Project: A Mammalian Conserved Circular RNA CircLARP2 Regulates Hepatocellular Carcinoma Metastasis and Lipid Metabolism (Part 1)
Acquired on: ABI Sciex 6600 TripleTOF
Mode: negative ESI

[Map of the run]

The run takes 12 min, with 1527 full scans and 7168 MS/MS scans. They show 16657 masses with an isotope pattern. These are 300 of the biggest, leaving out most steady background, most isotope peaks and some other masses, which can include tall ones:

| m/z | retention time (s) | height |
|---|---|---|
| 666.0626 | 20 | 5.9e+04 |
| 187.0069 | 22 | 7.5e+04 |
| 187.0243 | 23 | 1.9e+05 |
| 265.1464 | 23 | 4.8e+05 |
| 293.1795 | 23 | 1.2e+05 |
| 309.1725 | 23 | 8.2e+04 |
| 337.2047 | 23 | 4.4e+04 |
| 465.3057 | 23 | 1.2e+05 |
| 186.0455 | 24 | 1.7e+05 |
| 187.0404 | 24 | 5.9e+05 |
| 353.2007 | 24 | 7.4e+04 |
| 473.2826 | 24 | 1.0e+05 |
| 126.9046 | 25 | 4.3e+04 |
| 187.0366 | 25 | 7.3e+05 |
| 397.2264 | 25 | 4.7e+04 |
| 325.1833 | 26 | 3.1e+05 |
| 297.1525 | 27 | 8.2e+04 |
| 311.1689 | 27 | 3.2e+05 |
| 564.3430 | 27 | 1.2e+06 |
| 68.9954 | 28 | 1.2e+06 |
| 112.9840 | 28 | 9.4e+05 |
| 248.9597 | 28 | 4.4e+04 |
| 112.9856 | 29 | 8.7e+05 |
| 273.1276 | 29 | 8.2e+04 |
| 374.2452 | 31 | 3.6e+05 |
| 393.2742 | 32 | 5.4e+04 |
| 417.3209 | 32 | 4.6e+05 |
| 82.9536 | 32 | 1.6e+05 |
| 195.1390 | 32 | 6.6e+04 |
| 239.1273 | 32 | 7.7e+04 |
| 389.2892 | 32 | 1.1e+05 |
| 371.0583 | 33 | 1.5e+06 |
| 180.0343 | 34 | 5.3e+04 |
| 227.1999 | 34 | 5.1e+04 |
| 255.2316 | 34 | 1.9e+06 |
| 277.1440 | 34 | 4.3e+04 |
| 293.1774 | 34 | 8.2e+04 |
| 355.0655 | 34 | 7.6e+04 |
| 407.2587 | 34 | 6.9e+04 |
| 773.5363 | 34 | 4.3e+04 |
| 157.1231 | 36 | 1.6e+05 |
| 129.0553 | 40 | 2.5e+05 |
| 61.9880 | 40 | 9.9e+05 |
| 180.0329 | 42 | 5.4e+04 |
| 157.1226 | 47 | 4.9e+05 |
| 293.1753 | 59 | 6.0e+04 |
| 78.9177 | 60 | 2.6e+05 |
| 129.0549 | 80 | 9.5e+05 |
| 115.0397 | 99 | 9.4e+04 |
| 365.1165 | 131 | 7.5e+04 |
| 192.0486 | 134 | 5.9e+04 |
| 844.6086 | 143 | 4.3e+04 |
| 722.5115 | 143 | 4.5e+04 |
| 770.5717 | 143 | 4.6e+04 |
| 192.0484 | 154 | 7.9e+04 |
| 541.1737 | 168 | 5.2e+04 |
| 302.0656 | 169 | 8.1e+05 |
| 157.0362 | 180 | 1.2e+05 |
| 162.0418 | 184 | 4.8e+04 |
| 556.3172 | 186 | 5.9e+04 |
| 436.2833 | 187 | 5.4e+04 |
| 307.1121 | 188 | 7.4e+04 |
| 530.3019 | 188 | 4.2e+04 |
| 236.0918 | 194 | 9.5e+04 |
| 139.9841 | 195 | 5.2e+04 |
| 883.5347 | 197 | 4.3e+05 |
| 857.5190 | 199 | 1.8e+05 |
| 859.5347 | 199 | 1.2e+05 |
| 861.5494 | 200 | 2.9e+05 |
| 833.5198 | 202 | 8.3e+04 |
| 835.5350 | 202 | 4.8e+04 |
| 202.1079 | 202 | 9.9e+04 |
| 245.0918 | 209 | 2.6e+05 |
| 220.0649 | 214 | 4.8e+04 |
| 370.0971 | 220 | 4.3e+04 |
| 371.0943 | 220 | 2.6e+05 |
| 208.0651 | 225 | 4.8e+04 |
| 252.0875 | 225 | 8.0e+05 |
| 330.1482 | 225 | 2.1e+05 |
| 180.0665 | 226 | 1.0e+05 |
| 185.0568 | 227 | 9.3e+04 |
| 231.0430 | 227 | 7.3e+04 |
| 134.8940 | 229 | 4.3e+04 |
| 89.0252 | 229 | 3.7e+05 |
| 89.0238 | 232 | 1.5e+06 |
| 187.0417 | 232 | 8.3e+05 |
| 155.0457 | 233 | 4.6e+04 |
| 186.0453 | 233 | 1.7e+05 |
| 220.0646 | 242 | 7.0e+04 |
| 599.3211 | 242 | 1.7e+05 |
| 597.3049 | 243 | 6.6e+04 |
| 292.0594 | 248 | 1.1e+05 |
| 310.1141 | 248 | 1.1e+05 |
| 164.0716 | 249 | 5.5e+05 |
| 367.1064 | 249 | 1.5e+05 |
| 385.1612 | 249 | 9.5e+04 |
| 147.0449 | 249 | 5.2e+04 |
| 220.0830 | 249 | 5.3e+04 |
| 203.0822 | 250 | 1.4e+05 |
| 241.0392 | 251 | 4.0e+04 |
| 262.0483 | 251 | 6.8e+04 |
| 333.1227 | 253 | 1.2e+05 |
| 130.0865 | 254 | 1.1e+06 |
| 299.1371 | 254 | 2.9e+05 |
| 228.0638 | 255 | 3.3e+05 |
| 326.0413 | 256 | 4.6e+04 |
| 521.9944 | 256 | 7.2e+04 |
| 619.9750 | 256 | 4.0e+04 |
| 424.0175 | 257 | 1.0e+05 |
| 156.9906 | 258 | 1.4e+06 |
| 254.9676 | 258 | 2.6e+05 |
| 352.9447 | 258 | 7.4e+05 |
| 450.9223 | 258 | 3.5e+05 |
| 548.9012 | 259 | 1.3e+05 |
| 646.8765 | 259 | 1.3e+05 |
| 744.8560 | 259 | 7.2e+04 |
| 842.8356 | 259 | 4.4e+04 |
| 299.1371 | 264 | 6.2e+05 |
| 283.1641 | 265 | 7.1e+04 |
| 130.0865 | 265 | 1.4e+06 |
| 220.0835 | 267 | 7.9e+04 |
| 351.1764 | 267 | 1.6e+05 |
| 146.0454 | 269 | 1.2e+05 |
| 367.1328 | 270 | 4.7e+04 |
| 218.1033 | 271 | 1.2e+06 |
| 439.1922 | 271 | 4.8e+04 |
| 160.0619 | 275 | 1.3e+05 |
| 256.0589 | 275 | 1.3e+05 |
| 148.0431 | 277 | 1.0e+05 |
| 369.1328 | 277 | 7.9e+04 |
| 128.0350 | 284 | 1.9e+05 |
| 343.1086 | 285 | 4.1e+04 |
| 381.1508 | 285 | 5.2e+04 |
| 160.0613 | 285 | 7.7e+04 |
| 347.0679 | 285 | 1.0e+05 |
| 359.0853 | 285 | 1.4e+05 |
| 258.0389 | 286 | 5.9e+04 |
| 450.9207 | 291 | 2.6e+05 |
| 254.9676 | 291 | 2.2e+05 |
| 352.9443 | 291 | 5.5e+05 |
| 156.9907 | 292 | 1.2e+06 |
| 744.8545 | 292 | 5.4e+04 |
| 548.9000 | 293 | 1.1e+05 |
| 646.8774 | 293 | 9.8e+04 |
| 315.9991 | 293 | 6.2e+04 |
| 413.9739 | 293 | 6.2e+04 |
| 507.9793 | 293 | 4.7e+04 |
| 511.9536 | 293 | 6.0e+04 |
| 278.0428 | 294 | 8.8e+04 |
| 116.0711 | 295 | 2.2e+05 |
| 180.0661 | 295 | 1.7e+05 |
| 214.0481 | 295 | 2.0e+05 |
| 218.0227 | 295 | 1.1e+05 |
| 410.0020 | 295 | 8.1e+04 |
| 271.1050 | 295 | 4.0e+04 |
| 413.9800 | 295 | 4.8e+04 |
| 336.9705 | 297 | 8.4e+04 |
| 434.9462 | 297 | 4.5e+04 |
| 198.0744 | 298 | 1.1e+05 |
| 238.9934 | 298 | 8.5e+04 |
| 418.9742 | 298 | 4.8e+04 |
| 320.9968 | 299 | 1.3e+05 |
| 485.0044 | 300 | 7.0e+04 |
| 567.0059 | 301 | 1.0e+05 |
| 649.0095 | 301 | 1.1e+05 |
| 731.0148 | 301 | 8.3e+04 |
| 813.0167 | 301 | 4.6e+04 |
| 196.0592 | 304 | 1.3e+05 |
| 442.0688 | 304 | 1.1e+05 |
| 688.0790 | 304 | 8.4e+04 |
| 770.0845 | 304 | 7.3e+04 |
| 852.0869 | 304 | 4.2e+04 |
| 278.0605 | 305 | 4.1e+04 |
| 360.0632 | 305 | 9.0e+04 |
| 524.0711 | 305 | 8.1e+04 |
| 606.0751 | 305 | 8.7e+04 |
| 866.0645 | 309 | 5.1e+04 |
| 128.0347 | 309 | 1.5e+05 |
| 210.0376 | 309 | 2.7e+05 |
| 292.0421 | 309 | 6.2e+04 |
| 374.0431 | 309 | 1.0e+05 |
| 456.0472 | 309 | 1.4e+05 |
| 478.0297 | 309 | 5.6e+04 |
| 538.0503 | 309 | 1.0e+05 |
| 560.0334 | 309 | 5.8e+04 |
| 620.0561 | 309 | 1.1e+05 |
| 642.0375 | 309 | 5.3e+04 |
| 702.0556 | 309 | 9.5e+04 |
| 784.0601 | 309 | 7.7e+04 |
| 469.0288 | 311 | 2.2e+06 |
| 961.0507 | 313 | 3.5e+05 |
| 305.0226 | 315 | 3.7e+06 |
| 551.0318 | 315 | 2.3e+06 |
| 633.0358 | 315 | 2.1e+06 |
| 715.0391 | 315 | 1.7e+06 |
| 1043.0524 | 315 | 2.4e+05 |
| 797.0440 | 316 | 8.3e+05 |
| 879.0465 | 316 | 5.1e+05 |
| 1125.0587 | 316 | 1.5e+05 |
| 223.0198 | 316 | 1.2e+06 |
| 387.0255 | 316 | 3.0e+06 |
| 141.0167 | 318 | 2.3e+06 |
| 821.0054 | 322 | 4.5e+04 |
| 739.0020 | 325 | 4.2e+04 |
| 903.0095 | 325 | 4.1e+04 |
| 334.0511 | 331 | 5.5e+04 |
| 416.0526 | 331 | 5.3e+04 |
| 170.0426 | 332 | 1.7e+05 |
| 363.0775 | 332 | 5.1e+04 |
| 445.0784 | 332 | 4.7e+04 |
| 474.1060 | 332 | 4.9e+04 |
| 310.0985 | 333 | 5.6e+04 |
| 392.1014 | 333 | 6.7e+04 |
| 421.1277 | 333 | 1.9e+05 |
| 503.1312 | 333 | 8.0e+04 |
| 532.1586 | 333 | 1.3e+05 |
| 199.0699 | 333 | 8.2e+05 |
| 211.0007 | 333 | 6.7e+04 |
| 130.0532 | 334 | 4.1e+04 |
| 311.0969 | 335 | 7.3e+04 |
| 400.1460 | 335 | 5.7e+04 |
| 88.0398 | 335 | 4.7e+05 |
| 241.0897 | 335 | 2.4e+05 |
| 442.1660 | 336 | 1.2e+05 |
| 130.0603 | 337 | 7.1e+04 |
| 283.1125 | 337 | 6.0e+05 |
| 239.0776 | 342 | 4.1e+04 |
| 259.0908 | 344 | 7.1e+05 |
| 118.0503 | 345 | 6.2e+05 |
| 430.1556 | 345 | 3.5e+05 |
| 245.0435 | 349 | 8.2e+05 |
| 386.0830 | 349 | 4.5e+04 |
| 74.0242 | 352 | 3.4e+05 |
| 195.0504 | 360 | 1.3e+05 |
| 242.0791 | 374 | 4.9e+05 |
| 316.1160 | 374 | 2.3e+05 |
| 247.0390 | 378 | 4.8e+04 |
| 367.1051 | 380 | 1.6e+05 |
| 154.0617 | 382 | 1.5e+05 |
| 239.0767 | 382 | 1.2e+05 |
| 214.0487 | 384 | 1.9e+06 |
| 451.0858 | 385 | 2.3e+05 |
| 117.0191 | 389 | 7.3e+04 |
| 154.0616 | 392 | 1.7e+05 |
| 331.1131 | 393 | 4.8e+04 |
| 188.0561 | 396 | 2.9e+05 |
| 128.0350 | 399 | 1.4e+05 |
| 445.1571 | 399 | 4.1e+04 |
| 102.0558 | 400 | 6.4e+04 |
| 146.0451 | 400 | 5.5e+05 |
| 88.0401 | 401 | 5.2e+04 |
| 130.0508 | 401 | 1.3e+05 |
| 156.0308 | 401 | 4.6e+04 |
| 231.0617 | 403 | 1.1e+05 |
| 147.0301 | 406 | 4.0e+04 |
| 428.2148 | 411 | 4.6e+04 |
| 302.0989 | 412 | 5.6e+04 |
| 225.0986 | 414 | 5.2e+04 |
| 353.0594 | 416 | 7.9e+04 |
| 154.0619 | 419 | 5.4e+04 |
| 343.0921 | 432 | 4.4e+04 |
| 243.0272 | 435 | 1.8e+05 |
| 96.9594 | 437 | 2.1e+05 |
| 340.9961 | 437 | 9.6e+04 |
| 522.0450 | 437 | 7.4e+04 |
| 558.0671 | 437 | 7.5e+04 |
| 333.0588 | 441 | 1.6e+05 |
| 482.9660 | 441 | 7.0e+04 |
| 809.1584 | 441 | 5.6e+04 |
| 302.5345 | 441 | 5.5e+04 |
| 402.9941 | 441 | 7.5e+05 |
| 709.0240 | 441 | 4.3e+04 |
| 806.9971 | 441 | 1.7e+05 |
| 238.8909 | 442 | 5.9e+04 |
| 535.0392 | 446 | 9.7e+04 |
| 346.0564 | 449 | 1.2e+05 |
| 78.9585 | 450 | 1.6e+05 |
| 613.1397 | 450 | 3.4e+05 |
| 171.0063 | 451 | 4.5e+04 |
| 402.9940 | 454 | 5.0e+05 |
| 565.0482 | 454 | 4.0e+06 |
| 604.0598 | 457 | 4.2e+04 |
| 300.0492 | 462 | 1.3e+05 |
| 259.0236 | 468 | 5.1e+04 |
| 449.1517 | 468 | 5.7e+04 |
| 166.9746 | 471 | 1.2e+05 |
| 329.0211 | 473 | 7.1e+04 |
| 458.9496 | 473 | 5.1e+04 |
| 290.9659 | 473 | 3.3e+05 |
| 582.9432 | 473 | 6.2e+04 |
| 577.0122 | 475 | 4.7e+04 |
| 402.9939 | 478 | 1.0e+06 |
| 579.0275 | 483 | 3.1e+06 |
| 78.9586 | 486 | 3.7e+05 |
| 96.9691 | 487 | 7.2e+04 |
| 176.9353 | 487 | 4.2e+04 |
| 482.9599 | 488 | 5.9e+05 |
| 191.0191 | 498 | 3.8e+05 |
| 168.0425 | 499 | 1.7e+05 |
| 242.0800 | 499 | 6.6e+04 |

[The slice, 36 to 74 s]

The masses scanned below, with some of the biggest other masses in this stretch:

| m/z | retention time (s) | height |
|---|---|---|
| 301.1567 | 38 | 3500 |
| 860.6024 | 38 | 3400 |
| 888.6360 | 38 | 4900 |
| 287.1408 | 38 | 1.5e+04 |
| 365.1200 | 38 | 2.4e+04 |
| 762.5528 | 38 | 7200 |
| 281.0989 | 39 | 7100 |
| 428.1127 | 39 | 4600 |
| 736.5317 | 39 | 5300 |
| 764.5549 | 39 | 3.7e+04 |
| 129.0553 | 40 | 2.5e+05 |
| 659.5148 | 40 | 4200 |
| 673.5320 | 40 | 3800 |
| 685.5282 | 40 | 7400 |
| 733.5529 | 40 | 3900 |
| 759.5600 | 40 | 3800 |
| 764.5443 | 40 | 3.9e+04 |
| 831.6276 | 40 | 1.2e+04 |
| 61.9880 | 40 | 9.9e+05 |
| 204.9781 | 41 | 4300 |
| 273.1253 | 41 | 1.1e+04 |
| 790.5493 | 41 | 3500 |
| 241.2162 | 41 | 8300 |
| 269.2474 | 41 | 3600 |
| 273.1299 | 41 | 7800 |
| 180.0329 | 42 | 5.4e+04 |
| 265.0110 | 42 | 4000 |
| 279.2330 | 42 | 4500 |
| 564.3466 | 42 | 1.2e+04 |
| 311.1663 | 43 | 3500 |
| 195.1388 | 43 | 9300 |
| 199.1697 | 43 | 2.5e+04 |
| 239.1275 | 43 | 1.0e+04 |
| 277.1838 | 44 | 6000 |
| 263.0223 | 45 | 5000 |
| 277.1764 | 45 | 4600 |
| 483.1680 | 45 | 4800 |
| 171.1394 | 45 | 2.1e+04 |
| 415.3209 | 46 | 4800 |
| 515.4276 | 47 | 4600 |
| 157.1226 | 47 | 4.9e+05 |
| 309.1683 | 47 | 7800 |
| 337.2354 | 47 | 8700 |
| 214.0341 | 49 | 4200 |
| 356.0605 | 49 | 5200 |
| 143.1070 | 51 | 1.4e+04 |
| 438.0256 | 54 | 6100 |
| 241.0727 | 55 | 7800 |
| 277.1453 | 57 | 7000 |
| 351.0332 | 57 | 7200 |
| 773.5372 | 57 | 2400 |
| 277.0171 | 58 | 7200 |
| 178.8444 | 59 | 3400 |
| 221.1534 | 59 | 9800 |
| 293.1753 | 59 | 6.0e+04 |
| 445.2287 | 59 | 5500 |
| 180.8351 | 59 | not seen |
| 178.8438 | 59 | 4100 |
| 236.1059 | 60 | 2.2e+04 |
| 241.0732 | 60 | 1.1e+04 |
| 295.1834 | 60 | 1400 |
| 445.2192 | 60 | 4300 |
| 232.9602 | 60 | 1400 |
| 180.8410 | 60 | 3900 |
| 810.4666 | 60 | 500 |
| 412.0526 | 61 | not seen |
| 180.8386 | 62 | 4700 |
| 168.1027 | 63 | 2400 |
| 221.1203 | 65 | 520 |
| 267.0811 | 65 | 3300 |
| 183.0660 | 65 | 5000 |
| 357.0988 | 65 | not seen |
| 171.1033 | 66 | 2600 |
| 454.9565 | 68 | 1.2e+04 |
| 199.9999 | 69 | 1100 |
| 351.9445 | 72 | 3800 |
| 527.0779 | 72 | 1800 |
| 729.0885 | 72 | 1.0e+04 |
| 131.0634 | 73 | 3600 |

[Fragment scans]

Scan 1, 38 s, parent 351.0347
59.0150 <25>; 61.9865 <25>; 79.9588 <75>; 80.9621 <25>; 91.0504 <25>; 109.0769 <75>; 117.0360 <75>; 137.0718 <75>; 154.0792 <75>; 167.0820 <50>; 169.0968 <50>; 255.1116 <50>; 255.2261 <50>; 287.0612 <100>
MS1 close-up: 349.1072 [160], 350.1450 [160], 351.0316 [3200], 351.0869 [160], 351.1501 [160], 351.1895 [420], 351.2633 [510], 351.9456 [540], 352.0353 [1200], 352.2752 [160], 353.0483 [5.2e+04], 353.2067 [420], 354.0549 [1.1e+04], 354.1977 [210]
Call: Low-mass fragments fit 109.0769 C6H9N2-, 59.0150 C2H3O2-.

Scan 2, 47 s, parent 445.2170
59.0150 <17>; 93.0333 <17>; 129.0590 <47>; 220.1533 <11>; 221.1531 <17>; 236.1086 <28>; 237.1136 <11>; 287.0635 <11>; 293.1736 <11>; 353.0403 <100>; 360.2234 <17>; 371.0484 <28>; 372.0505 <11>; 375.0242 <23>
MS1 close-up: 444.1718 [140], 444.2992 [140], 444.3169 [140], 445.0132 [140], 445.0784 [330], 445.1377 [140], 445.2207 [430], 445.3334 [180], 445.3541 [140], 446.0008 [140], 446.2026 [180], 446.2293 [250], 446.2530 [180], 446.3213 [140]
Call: Low-mass fragments fit 59.0150 C2H3O2-. The spectrum may be mixed.

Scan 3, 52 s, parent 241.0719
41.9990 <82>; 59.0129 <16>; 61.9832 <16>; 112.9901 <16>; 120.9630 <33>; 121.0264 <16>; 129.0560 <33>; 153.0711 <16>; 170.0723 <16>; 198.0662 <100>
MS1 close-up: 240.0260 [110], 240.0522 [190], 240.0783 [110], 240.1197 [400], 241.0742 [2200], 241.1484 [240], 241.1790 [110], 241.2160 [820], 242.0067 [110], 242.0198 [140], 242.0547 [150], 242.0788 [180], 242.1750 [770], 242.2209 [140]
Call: Neutral losses: HNCO to 198.0662. The ion is C12H9N4O2-. A better scan would help confirm this.

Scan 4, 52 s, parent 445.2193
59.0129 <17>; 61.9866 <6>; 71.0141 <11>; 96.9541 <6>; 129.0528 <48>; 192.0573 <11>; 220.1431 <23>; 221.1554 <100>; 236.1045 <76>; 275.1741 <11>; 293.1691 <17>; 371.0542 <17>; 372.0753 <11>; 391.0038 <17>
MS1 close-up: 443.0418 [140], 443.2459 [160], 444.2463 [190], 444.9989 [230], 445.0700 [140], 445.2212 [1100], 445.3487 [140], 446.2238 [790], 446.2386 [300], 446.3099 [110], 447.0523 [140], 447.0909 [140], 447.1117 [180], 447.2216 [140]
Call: Low-mass fragments fit 71.0141 C3H3O2-, 59.0129 C2H3O2-.

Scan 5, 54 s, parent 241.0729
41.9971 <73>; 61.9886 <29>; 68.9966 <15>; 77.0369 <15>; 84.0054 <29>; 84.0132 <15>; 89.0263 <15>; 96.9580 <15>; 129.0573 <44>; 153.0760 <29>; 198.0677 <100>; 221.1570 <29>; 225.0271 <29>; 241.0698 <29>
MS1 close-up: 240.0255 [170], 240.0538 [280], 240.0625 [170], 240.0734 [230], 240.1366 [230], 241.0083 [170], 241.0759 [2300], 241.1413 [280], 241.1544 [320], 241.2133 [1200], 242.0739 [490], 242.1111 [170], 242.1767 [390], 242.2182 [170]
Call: Neutral losses: HNCO to 198.0677. Ion formula probably C12H9N4O2-.

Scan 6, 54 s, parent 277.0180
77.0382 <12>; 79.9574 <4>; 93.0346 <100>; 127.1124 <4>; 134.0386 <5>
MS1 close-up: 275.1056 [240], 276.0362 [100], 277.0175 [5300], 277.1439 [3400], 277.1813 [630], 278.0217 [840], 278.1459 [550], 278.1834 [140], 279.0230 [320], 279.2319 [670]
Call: C13H9O5S-; most likely C13H10O5S as [M-H]-. No structure assigned.
Structure candidates for C13H10O5S [M-H]-, most likely first: 2-phenoxycarbonylbenzenesulfonic acid, O=C(Oc1ccccc1)c1ccccc1S(=O)(=O)O: 0.46; 4-phenoxycarbonylbenzenesulfonic acid, O=C(Oc1ccccc1)c1ccc(S(=O)(=O)O)cc1: 0.08; something else: 0.46

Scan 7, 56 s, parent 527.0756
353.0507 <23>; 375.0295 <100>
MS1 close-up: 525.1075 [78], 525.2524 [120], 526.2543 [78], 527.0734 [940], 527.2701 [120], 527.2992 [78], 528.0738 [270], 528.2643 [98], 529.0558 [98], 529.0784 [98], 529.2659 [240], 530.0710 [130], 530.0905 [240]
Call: Ranked ion formulas (unconfirmed): C18H25O14P2- 0.26.

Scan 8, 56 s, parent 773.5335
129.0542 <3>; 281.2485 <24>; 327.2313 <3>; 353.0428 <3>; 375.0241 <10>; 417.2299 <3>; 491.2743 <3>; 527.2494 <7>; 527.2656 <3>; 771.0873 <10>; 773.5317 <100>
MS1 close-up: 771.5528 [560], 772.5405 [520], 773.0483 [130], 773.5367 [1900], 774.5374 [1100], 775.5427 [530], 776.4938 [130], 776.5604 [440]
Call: Ion formula probably C42H78O10P-.

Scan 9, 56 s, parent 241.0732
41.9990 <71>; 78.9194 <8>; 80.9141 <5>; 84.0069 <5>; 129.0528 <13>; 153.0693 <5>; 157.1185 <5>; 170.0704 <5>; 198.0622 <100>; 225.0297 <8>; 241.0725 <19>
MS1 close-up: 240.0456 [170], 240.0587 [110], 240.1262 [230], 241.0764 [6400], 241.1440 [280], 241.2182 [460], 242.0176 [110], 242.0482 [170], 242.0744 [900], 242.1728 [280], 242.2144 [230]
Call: The ion is C12H9N4O2-. A better scan would help confirm this. Some main peaks are unassigned, so the spectrum may be mixed.

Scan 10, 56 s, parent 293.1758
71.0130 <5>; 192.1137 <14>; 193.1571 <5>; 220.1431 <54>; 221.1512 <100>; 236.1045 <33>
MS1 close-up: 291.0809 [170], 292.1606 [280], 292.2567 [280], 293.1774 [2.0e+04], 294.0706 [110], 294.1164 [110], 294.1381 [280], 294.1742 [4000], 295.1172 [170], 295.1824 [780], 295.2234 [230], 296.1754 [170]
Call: The ion is C17H25O4-. A better scan would help confirm this. Some main peaks are unassigned, so the spectrum may be mixed.

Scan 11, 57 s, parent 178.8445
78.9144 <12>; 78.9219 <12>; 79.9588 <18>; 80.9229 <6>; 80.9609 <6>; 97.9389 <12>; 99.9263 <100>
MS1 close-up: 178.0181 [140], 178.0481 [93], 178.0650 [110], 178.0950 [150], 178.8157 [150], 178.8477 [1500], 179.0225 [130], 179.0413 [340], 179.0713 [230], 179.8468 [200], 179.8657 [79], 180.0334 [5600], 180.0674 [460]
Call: Reads as inorganic or metal-containing ion.

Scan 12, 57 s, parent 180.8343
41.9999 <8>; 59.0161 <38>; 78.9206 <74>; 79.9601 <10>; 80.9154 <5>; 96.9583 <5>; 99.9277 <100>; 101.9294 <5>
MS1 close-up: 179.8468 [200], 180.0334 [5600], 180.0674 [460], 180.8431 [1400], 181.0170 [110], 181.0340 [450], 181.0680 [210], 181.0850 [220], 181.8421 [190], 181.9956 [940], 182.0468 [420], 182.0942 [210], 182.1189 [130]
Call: Reads as inorganic or metal-containing ion.

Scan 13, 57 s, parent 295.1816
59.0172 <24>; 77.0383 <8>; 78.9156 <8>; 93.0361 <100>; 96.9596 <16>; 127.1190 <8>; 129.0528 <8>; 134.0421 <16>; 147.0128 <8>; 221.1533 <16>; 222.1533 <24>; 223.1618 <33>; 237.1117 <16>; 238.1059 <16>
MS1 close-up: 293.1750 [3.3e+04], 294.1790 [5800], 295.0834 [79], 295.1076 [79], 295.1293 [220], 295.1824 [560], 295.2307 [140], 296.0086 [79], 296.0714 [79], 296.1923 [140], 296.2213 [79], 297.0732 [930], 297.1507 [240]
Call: Ion formula probably C17H25O4-. The selected precursor is its M+2 isotope peak. The spectrum may be mixed.

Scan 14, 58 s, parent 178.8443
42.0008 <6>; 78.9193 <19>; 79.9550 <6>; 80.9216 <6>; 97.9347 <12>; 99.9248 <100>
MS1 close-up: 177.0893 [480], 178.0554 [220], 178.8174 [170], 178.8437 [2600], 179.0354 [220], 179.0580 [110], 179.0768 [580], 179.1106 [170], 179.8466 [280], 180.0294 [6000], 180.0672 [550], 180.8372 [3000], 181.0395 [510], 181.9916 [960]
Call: Reads as inorganic or metal-containing ion.

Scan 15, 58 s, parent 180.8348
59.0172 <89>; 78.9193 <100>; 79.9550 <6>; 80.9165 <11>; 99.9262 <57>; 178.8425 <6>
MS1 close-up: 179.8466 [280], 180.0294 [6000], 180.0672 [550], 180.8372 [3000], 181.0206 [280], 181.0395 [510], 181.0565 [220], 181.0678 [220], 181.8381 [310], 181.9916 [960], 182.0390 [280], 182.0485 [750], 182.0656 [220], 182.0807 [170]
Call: Reads as inorganic or metal-containing ion.

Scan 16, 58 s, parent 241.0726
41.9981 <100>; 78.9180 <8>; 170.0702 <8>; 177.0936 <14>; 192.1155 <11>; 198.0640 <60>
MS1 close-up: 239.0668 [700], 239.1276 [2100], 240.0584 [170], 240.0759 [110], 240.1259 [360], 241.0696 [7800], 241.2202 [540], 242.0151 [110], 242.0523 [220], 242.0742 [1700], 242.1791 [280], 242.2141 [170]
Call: The ion is C12H9N4O2-. A better scan would help confirm this.

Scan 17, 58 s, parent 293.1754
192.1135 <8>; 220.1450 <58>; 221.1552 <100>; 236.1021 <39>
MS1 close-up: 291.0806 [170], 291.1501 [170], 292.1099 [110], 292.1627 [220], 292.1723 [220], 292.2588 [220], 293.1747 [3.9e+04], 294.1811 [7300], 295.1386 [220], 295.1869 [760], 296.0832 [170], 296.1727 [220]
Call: The ion is C17H25O4-. Possibly formed in the source.

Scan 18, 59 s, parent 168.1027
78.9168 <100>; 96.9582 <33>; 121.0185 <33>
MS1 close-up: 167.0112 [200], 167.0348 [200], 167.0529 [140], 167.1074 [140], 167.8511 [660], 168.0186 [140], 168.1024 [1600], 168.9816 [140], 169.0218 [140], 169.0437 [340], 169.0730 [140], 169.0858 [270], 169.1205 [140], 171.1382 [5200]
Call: Ion formula probably C9H14NO2-. Some main peaks are unassigned, so the spectrum may be mixed.

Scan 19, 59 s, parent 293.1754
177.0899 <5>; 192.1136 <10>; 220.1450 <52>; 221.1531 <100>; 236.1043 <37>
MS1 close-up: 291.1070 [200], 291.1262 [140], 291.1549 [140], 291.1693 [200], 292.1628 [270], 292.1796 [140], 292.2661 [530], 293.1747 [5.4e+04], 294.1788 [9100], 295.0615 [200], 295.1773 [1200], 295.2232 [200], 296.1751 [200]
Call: The ion is C17H25O4-. Possibly formed in the source.

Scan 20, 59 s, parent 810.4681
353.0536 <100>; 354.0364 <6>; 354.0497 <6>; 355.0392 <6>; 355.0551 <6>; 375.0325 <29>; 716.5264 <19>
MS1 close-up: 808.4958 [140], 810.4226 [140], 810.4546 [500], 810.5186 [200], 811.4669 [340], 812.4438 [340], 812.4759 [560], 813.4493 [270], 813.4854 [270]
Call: [M-H]- of C43H65N5O10; best candidate, uncertain: Telithromycin, CCC1OC(=O)C(C)C(=O)C(C)C(OC2OC(C)CC(N(C)C)C2O)C(C)(OC)CC(C)C(=O)C(C)C2N(CCCCn3cnc(-c4cccnc4)c3)C(=O)OC12C.
Structure candidates for C43H65N5O10 [M-H]-, most likely first: Telithromycin, CCC1OC(=O)C(C)C(=O)C(C)C(OC2OC(C)CC(N(C)C)C2O)C(C)(OC)CC(C)C(=O)C(C)C2N(CCCCn3cnc(-c4cccnc4)c3)C(=O)OC12C: 0.62; something else: 0.38

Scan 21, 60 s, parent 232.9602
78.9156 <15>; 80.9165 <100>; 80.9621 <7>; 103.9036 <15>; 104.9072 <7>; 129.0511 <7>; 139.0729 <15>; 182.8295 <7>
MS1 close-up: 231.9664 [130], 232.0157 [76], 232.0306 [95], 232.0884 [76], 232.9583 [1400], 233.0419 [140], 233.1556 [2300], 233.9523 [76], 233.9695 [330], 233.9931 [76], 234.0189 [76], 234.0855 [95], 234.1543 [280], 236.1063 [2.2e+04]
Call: Reads as inorganic or metal-containing ion. A better scan would help confirm this. The spectrum may be mixed.

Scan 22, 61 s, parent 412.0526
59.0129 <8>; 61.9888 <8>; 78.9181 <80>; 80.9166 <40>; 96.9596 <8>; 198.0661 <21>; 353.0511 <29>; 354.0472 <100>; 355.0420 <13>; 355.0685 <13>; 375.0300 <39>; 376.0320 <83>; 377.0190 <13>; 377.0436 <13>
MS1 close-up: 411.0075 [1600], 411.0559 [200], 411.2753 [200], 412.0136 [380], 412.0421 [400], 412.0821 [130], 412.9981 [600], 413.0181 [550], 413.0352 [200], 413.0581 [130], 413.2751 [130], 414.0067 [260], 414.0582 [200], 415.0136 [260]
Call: Neutral losses: 2 H2O to 376.0320. Low-mass fragments fit 59.0129 C2H3O2-.

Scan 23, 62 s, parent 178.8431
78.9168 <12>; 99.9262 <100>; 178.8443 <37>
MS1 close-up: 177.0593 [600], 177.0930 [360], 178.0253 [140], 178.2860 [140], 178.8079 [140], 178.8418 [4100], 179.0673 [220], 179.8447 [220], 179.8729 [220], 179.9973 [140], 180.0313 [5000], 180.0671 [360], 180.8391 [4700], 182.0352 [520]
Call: Reads as inorganic or metal-containing ion.

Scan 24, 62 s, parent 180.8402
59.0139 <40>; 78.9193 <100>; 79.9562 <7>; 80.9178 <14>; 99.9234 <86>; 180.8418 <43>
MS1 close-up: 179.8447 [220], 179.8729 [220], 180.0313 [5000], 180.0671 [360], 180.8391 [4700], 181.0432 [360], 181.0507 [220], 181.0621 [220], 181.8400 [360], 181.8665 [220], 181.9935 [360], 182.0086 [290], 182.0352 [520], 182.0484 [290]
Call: Reads as inorganic or metal-containing ion. A better scan would help confirm this.

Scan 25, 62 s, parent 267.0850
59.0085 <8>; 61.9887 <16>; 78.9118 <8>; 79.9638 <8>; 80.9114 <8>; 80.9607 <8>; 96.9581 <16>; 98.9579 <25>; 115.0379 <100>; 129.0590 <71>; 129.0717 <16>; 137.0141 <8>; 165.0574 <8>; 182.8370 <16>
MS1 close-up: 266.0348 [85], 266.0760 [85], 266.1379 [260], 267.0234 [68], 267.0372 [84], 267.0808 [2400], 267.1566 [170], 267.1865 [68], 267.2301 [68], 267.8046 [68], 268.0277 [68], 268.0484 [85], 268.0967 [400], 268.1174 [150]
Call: Low-mass fragments fit 129.0717 C10H9-.

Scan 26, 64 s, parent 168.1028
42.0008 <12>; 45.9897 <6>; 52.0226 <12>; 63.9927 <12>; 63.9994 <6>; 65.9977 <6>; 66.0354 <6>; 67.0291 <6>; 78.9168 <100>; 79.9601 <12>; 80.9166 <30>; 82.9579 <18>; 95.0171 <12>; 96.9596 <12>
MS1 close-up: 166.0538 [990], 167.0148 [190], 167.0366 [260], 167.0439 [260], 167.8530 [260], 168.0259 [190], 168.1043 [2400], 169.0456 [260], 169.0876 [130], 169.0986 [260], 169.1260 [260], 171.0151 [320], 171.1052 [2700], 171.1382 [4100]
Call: Low-mass fragments fit 66.0354 C4H4N-.

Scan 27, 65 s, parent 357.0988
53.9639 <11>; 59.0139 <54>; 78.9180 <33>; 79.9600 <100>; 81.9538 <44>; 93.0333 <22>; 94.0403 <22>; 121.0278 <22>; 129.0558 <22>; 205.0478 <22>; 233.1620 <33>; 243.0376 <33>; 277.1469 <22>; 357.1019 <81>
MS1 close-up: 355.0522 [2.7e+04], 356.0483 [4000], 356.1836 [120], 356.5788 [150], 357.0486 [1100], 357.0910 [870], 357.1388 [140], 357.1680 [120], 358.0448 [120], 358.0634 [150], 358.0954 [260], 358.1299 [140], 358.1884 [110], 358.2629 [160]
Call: Ion formula probably C16H21O7S-. A better scan would help confirm this.

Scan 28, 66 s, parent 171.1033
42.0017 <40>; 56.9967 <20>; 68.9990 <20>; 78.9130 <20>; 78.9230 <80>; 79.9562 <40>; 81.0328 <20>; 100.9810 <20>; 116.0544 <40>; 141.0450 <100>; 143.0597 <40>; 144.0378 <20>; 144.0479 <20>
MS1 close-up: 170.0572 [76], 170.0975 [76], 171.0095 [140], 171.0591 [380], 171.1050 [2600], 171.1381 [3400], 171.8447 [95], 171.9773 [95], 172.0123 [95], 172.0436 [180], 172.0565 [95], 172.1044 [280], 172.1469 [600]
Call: The ion is C9H15O3-. A better scan would help confirm this. Some main peaks are unassigned, so the spectrum may be mixed. The spectrum may be mixed.

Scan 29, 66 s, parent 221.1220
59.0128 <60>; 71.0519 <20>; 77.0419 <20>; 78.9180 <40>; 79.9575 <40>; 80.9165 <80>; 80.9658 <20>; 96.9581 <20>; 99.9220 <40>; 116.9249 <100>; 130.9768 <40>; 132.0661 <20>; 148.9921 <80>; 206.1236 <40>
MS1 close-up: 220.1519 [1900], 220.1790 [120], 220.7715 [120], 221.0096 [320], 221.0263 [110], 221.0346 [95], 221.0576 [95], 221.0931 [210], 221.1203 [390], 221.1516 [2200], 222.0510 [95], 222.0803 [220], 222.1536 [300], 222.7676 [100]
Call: Low-mass fragments fit 59.0128 C2H3O2-. The spectrum may be mixed.

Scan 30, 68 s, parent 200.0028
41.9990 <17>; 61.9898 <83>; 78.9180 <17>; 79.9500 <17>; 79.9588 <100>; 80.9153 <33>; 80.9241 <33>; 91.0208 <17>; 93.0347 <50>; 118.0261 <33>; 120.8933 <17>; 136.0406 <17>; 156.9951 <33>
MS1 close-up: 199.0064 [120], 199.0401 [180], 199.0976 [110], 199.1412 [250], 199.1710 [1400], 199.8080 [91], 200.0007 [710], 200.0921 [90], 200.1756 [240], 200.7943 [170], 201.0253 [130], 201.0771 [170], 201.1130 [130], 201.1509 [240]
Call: Ion formula probably C7H6NO4S-.

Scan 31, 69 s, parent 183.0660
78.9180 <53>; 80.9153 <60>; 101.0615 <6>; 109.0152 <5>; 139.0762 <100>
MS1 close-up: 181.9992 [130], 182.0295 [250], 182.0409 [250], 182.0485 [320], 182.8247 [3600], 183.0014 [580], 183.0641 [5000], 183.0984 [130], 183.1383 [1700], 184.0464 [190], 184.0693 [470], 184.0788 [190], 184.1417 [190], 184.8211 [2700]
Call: Neutral losses: CO2 to 139.0762. Ion formula probably C9H11O4-. This spectrum alone may not be enough to confirm it. The spectrum may be mixed.

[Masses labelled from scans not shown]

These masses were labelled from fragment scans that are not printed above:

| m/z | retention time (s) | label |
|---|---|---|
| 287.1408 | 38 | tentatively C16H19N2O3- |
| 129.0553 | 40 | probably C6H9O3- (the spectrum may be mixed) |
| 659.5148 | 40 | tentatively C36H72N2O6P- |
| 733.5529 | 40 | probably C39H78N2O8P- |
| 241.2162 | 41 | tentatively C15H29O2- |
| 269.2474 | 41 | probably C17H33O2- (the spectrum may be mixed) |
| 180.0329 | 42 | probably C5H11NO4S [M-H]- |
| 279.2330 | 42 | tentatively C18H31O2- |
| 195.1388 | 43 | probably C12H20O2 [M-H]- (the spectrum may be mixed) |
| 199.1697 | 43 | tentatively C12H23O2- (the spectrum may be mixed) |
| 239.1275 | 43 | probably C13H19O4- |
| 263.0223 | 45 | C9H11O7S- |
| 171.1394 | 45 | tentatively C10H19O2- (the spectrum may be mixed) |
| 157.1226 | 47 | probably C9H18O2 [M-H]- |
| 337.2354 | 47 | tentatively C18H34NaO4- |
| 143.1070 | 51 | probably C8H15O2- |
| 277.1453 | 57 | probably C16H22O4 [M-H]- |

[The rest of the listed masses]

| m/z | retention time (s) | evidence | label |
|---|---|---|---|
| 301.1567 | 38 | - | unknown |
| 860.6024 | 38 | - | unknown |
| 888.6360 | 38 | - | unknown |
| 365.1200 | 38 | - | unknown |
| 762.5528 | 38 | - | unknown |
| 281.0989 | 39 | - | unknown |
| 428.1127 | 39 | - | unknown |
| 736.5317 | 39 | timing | probably [M+NO3]- of the molecule that gives 733.5529 (C37H75N2O6P) |
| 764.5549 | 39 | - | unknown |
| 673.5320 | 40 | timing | probably [M-H]- of the molecule that gives 733.5529 (C37H75N2O6P) |
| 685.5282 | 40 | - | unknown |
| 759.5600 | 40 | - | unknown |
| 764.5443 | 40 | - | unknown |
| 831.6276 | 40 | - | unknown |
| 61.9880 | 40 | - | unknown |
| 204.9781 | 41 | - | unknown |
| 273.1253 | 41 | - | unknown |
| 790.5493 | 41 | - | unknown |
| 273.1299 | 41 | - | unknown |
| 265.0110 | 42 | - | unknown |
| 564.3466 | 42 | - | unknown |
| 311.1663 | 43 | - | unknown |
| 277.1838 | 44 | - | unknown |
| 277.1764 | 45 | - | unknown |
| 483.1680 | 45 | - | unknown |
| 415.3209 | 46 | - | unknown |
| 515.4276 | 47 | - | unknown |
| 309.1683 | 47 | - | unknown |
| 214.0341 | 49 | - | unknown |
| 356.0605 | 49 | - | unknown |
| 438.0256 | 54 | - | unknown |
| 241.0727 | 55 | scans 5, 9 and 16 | tentatively C12H9N4O2- |
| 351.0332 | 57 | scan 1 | unknown |
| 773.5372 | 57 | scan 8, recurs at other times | tentatively C42H78O10P- (perhaps background, or a peak's tail) |
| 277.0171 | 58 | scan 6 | probably C13H10O5S [M-H]- |
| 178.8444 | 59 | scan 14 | probably an inorganic or metal-containing ion |
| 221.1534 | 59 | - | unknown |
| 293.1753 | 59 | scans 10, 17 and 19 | probably C17H25O4- (the spectrum may be mixed) |
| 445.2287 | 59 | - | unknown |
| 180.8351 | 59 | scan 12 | probably an inorganic or metal-containing ion (not in the survey scan, so doubtful) |
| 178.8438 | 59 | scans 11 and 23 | probably an inorganic or metal-containing ion |
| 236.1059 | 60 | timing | probably an in-source fragment of the molecule that gives 293.1753 (C17H25O4-) |
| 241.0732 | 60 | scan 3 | probably C12H9N4O2- |
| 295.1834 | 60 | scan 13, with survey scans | probably an isotope peak of 293.1753 |
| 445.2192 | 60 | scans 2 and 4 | unknown |
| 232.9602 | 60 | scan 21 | probably an inorganic or metal-containing ion |
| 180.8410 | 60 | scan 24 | probably an inorganic or metal-containing ion |
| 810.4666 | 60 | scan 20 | tentatively Telithromycin, C43H65N5O10 [M-H]- |
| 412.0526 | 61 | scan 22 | unknown |
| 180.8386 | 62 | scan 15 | probably an inorganic or metal-containing ion |
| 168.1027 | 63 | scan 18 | tentatively C9H14NO2- (the spectrum may be mixed) |
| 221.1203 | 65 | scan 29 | unknown |
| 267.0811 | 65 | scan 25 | unknown |
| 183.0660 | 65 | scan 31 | tentatively C9H11O4- (the spectrum may be mixed) |
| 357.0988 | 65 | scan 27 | tentatively C16H21O7S- (not in the survey scan, so doubtful) |
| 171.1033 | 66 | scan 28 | probably C9H15O3- (the spectrum may be mixed) |
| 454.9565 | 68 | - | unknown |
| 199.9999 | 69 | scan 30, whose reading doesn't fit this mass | unknown |
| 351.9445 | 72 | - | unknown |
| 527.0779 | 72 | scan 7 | unknown |
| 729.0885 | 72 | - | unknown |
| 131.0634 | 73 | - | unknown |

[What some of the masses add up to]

- At 40 s, 3 masses probably come from one molecule, C37H75N2O6P: 733.5529 [M+CH3COO]-, 673.5320 [M-H]- and 736.5317 [M+NO3]-.